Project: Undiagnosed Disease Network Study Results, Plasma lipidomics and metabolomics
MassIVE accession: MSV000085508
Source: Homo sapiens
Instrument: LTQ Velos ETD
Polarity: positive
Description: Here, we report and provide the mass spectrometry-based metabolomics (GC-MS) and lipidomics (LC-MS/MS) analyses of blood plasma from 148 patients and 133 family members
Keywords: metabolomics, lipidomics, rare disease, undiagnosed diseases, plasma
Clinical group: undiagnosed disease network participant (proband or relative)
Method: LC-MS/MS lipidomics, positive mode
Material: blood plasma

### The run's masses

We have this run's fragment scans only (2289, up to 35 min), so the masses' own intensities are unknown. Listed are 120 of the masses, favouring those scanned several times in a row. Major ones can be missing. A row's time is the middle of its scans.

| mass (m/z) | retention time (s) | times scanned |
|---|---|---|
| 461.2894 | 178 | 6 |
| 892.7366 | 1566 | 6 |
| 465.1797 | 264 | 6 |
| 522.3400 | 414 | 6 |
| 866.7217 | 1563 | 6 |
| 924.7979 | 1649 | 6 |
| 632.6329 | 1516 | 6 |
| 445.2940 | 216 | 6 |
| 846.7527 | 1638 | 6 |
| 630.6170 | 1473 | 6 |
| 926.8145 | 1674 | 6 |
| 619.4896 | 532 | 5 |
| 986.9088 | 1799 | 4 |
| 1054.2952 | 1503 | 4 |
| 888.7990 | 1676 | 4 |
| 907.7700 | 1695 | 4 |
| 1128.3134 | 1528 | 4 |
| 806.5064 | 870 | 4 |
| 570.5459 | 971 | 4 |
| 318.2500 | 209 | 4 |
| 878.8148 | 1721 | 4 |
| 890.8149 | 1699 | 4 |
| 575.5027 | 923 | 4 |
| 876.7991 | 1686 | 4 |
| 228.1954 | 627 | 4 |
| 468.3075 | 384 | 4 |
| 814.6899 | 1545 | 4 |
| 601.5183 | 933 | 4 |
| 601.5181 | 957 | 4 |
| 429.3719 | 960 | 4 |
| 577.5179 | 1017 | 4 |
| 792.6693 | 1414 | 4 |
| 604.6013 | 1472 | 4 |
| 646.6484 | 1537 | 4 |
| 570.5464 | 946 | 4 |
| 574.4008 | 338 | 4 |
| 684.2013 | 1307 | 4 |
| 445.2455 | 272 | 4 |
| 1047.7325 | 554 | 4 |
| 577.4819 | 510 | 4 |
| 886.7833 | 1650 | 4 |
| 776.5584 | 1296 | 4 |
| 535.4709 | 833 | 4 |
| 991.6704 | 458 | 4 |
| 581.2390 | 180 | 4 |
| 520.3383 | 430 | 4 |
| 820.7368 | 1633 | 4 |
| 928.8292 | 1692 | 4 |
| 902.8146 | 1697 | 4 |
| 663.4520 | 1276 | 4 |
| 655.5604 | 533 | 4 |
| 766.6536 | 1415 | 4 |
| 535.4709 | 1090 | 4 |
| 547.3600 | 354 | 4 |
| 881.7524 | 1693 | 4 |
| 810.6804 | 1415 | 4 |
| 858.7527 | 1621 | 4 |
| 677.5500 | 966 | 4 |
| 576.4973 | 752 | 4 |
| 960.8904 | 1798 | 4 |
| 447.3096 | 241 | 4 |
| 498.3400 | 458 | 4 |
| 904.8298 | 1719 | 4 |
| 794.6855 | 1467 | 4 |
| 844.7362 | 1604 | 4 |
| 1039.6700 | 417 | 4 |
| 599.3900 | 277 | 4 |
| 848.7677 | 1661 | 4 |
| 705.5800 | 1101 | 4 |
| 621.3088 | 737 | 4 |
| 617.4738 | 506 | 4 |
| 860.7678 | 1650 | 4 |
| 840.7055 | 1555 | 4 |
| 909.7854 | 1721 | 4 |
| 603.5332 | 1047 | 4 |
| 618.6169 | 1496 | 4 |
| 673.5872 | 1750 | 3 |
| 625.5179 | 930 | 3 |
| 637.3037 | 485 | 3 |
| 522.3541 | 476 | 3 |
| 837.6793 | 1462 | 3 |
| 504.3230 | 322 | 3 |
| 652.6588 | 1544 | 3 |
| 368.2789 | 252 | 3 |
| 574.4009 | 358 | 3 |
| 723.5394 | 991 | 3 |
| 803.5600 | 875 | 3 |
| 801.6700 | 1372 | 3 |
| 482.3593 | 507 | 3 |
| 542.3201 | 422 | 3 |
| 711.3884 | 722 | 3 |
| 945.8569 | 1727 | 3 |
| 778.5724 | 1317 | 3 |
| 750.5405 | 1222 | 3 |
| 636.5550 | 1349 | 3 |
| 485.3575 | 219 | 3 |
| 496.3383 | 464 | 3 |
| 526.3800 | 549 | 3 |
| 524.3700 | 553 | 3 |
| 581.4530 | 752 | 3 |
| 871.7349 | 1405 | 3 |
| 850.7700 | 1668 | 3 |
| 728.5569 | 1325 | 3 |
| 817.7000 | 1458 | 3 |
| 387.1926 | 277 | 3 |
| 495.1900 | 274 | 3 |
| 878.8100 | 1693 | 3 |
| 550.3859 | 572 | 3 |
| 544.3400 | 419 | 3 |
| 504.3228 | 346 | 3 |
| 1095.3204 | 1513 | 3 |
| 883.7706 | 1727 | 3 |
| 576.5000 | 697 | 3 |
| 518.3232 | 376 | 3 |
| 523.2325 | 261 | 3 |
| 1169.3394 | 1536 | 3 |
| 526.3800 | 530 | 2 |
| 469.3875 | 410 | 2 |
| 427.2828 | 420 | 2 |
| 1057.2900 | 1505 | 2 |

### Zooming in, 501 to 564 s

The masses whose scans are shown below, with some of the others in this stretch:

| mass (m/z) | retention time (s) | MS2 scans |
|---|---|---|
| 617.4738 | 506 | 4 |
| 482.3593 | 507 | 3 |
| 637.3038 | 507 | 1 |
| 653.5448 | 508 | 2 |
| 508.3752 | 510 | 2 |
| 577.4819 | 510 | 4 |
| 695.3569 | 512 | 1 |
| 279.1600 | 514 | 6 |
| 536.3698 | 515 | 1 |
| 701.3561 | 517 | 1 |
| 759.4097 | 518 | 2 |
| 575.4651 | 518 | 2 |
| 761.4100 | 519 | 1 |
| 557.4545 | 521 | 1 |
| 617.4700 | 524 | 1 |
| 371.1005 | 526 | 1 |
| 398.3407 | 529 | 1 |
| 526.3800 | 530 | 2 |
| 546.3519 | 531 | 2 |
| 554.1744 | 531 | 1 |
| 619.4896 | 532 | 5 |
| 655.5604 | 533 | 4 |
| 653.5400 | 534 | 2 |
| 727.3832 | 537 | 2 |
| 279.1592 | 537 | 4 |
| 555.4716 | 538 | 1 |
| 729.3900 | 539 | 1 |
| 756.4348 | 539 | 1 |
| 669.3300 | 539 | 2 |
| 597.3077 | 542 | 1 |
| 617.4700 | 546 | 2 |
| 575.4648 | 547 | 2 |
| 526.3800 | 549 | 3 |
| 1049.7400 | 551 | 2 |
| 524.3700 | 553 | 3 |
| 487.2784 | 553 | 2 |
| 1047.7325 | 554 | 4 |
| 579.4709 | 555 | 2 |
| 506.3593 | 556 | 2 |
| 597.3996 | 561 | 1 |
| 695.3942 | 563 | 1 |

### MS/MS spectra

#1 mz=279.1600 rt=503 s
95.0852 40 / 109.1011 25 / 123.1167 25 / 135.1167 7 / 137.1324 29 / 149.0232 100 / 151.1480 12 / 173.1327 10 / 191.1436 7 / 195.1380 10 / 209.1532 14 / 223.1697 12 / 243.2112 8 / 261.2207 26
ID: Likely formula C16H22O4 ([M+H]+, ion C16H23O4+). Likely class: Benzene and substituted derivatives.
Annotated peaks: m/z 95.0852 C7H11+; m/z 109.1011 C8H13+; m/z 123.1167 C9H15+; m/z 135.1167 C10H15+; m/z 137.1324 C10H17+; m/z 149.0232 C8H5O3+; m/z 151.1480 C11H19+; m/z 173.1327 C13H17+; m/z 191.1436 C13H19O+; m/z 195.1380 C12H19O2+; m/z 209.1532 C13H21O2+; m/z 223.1697 C14H23O2+

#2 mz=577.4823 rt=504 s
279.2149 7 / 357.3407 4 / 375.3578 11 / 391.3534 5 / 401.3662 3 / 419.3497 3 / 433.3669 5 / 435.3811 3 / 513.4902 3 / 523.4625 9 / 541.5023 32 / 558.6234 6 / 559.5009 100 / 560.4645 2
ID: Composition C36H65O5+; not identified further. This scan alone may not settle the call. Much of the strong signal is not assigned to this ion.

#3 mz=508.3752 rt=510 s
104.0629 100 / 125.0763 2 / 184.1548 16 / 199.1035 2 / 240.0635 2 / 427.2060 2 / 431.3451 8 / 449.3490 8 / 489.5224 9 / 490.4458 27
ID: Ion formula probably C26H55NO6P+.

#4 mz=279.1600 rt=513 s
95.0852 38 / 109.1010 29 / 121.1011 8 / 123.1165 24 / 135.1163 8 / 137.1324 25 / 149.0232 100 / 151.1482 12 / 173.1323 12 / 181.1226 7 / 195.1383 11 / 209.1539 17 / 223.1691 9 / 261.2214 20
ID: Likely formula C16H22O4 ([M+H]+, ion C16H23O4+). Likely class: Benzene and substituted derivatives.
Annotated peaks: m/z 95.0852 C7H11+; m/z 109.1010 C8H13+; m/z 121.1011 C9H13+; m/z 123.1165 C9H15+; m/z 135.1163 C10H15+; m/z 137.1324 C10H17+; m/z 149.0232 C8H5O3+; m/z 151.1482 C11H19+; m/z 173.1323 C13H17+; m/z 181.1226 C11H17O2+; m/z 195.1383 C12H19O2+; m/z 209.1539 C13H21O2+; m/z 223.1691 C14H23O2+

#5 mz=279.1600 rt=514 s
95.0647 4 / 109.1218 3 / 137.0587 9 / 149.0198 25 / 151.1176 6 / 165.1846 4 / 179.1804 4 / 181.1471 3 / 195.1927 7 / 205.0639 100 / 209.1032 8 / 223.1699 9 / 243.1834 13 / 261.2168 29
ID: Mass differences fit HCl to 243.1834. Formula candidates: C17H19N4+ 0.09. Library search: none.

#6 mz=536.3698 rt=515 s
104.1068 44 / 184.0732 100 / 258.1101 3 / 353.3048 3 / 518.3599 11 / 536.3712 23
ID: lysophosphatidylcholine; LPC 19:1; C27H54NO7P; [M+H]+.
Annotated peaks: m/z 104.1068 C5H14NO+; m/z 184.0732 C5H15NO4P+; m/z 518.3599 C27H53NO6P+; m/z 536.3712 C27H55NO7P+ precursor

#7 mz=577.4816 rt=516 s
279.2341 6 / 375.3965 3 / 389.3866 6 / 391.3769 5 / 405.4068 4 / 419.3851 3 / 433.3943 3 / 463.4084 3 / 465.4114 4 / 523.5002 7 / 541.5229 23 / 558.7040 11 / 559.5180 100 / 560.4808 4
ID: Composition C36H65O5+; not identified further. This scan alone may not settle the call. Much of the strong signal is not assigned to this ion.

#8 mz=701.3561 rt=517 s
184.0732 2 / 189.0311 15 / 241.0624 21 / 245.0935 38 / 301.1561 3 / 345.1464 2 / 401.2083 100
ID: Ion formula probably C35H59O10P2+.
Annotated peaks: m/z 189.0311 C7H10O4P+; m/z 241.0624 C11H14O4P+; m/z 245.0935 C11H18O4P+; m/z 401.2083 C20H34O6P+

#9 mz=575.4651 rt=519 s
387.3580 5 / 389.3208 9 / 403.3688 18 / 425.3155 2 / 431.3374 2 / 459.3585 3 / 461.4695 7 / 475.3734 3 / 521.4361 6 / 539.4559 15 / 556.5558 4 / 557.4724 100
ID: Composition C36H63O5+; not identified further. This scan alone may not settle the call. Much of the strong signal is not assigned to this ion.

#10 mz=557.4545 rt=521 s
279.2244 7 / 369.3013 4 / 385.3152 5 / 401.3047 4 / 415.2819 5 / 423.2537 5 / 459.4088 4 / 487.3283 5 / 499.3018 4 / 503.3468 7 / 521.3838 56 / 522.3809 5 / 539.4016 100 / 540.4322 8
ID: Ion formula probably C36H61O4+. This scan alone may not settle the call.

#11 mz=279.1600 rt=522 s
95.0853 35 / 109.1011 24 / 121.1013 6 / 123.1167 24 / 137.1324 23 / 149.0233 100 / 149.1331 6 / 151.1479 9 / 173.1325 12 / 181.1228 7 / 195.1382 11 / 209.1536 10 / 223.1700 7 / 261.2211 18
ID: By mass alone: 173.1325 C13H17+, 151.1479 C11H19+, 137.1324 C10H17+, 123.1167 C9H15+, 121.1013 C9H13+, 109.1011 C8H13+, 95.0853 C7H11+. Formula: undetermined. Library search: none.

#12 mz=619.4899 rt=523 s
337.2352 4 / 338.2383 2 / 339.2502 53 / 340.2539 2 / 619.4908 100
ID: Ion formula probably C36H68NaO6+.
Annotated peaks: m/z 337.2352 C18H34NaO4+; m/z 339.2502 C18H36NaO4+; m/z 619.4908 C36H68NaO6+ precursor

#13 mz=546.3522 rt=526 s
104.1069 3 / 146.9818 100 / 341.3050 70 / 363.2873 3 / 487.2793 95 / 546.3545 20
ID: Probably LPC 18:0, C26H54NO7P, as [M+Na]+.
Annotated peaks: m/z 146.9818 C2H5NaO4P+; m/z 341.3050 C21H41O3+; m/z 487.2793 C23H45NaO7P+; m/z 546.3545 C26H54NNaO7P+ precursor

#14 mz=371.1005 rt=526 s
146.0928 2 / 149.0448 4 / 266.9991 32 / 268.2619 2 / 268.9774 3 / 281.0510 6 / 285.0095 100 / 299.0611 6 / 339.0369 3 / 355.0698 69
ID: Reads as siloxane background ion. This scan alone may not settle the call.

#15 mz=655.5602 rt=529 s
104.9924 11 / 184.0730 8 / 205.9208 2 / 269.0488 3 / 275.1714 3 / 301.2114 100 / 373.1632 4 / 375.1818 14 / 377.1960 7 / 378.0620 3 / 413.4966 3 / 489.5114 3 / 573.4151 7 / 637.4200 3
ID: Ion formula probably C38H75N2O6+. This scan alone may not settle the call.
Annotated peaks: m/z 301.2114 C15H29N2O4+

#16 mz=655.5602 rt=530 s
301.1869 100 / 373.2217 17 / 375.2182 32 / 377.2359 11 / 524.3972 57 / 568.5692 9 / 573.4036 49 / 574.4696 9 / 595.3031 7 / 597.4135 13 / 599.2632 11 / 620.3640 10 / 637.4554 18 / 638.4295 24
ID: Ion formula probably C38H75N2O6+. This scan alone may not settle the call.

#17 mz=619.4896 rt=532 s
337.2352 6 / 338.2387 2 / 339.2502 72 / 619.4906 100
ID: Ion formula probably C36H68NaO6+. This scan alone may not settle the call.
Annotated peaks: m/z 337.2352 C18H34NaO4+; m/z 339.2502 C18H36NaO4+; m/z 619.4906 C36H68NaO6+ precursor

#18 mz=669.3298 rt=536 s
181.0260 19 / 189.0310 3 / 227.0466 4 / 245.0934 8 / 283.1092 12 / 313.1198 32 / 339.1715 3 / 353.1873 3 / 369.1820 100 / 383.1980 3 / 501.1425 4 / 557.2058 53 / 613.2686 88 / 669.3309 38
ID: Mass differences fit C4H8 to 613.2686. Formula candidates: C41H46N2NaO5+ 0.13. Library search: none.

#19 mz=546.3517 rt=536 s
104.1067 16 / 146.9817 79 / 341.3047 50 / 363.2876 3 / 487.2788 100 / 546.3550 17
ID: A weak lead: LPC 18:0, C26H54NO7P, [M+Na]+.
Annotated peaks: m/z 104.1067 C5H14NO+; m/z 146.9817 C2H5NaO4P+; m/z 341.3047 C21H41O3+; m/z 487.2788 C23H45NaO7P+; m/z 546.3550 C26H54NNaO7P+ precursor

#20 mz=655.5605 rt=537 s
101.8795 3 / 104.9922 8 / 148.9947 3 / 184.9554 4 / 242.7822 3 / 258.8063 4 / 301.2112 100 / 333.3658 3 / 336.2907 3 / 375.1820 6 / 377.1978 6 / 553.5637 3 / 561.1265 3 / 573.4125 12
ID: Ion formula probably C38H75N2O6+. This scan alone may not settle the call.
Annotated peaks: m/z 301.2112 C15H29N2O4+

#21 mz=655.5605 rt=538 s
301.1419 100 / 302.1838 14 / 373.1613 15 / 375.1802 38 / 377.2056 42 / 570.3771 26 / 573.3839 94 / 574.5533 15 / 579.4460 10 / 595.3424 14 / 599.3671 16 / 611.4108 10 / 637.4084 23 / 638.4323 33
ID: Ion formula probably C38H75N2O6+. This scan alone may not settle the call.

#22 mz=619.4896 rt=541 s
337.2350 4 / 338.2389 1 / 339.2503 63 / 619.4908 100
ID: Ion formula probably C36H68NaO6+. This scan alone may not settle the call.
Annotated peaks: m/z 337.2350 C18H34NaO4+; m/z 339.2503 C18H36NaO4+; m/z 619.4908 C36H68NaO6+ precursor

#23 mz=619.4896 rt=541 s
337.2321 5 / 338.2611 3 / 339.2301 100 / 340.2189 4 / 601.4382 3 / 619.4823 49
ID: Ion formula probably C36H68NaO6+. This scan alone may not settle the call.

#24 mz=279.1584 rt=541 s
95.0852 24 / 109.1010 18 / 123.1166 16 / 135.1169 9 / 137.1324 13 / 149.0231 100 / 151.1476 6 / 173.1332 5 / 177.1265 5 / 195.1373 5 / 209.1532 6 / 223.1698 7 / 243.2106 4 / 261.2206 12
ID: Likely formula C16H22O4 ([M+H]+, ion C16H23O4+). Likely class: Benzene and substituted derivatives.
Annotated peaks: m/z 95.0852 C7H11+; m/z 109.1010 C8H13+; m/z 123.1166 C9H15+; m/z 135.1169 C10H15+; m/z 137.1324 C10H17+; m/z 149.0231 C8H5O3+; m/z 151.1476 C11H19+; m/z 173.1332 C13H17+; m/z 177.1265 C12H17O+; m/z 195.1373 C12H19O2+; m/z 209.1532 C13H21O2+; m/z 223.1698 C14H23O2+

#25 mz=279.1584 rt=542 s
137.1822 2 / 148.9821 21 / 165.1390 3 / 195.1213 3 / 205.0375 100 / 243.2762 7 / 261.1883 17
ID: Composition C16H23O4+; not identified further. This scan alone may not settle the call. Much of the strong signal is not assigned to this ion.

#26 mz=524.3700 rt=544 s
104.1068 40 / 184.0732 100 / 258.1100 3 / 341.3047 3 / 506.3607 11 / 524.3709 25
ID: Lipid: LPC 18:0 (C26H54NO7P, [M+H]+).
Annotated peaks: m/z 104.1068 C5H14NO+; m/z 184.0732 C5H15NO4P+; m/z 506.3607 C26H53NO6P+; m/z 524.3709 C26H55NO7P+ precursor

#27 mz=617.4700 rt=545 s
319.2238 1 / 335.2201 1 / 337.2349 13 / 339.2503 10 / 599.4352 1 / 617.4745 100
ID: Ion formula probably C36H66NaO6+.
Annotated peaks: m/z 319.2238 C18H32NaO3+; m/z 337.2349 C18H34NaO4+; m/z 339.2503 C18H36NaO4+; m/z 617.4745 C36H66NaO6+ precursor

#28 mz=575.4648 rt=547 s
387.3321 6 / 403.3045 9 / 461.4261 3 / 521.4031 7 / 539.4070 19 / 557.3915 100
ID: Composition C36H63O5+; not identified further. This scan alone may not settle the call. Much of the strong signal is not assigned to this ion.

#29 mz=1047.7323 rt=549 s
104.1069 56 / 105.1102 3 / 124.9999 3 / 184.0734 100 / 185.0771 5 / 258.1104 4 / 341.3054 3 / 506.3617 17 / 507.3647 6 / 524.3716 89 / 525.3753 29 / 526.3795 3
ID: Elutes with scan 26, and the two masses fit one molecule, C26H54NO7P, as [M+H]+ there and [2M+H]+ here. The ion is then C52H109N2O14P2+.
Annotated peaks: m/z 104.1069 C5H14NO+; m/z 184.0734 C5H15NO4P+

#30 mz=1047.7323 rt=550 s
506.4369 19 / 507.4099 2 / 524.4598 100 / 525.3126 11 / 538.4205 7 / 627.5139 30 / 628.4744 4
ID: Comes out with scan 26, and together they fit one molecule, C26H54NO7P, as [M+H]+ there and [2M+H]+ here. The ion is then C52H109N2O14P2+.

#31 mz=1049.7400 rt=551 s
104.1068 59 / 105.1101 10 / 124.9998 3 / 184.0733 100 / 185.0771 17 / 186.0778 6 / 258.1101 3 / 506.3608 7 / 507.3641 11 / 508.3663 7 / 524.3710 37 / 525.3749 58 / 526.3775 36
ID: Composition C52H109N2O14P2+; not identified further. The selected precursor is its M+2 isotope peak.

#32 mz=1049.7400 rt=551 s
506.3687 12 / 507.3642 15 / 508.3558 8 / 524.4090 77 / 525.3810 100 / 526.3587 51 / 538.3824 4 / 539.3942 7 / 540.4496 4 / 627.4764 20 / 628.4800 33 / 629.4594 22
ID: Composition C52H109N2O14P2+; not identified further. The selected precursor is its M+2 isotope peak.

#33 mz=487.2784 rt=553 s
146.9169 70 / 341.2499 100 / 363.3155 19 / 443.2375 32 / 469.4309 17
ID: Ion formula probably C23H45NaO7P+. This scan alone may not settle the call.

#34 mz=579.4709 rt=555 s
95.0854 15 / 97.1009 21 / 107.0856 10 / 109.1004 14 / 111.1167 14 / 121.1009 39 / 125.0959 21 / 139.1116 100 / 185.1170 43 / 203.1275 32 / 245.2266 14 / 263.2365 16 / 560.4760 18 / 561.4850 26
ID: By mass alone: 139.1116 C9H15O+, 125.0959 C8H13O+, 121.1009 C9H13+, 111.1167 C8H15+, 107.0856 C8H11+, 97.1009 C7H13+, 95.0854 C7H11+. Formula candidates: C34H63N2O5+ 0.48. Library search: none.

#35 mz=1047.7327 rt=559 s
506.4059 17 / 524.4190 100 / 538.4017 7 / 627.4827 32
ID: This mass peaks at the same time as that of scan 26, and the two masses fit one molecule, C26H54NO7P, as [M+H]+ there and [2M+H]+ here. So this ion is probably C52H109N2O14P2+.

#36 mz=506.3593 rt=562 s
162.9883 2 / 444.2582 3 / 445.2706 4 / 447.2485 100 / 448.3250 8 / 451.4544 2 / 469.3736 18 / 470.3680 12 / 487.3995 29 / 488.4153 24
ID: Ion formula probably C26H53NO6P+. This scan alone may not settle the call.

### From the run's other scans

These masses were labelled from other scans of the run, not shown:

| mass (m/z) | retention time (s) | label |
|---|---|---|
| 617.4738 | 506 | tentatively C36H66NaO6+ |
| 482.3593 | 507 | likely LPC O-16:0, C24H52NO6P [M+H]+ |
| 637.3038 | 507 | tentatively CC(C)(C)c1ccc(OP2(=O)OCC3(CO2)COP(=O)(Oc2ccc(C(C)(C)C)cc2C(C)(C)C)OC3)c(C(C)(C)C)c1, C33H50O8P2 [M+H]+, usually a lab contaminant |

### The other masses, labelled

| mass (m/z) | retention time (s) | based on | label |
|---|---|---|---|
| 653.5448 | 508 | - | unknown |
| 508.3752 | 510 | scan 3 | tentatively C26H55NO6P+ |
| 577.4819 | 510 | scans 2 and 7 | probably C36H65O5+ (the spectrum may be mixed) |
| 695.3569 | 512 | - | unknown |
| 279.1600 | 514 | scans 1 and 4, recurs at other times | probably C16H22O4 [M+H]+ (perhaps background, or a peak's tail) |
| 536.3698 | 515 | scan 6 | LPC 19:1, C27H54NO7P [M+H]+ |
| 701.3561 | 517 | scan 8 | tentatively C35H59O10P2+ |
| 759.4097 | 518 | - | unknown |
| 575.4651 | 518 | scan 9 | probably C36H63O5+ (the spectrum may be mixed) |
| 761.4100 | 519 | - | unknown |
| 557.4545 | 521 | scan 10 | tentatively C36H61O4+ |
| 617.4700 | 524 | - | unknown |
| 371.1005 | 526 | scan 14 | probably a siloxane background ion |
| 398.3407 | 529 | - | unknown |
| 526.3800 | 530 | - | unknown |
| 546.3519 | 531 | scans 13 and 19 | likely LPC 18:0, C26H54NO7P [M+Na]+ |
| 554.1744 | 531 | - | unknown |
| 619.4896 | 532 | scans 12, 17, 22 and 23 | tentatively C36H68NaO6+ |
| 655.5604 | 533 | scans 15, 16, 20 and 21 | tentatively C38H75N2O6+ |
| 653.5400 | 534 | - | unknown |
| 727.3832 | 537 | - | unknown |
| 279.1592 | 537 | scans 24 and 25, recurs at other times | probably C16H22O4 [M+H]+ (perhaps background, or a peak's tail) |
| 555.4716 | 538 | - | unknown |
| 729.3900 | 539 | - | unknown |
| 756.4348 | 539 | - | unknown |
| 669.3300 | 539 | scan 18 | unknown |
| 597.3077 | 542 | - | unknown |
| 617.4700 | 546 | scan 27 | tentatively C36H66NaO6+ |
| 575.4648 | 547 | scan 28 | probably C36H63O5+ (the spectrum may be mixed) |
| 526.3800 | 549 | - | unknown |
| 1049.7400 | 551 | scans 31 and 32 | perhaps an isotope peak of C52H109N2O14P2+ |
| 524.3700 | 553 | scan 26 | LPC 18:0, C26H54NO7P [M+H]+ |
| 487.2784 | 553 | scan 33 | tentatively C23H45NaO7P+ |
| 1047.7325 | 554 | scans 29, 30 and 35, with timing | probably [2M+H]+ of the molecule that gives 524.3700 (LPC 18:0) |
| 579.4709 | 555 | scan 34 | unknown |
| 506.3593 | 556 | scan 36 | tentatively C26H53NO6P+ |
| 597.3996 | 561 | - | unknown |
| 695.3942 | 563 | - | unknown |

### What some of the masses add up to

- At 553 s, 2 masses probably come from one molecule, LPC 18:0 (C26H54NO7P): 524.3700 [M+H]+ and 1047.7325 [2M+H]+.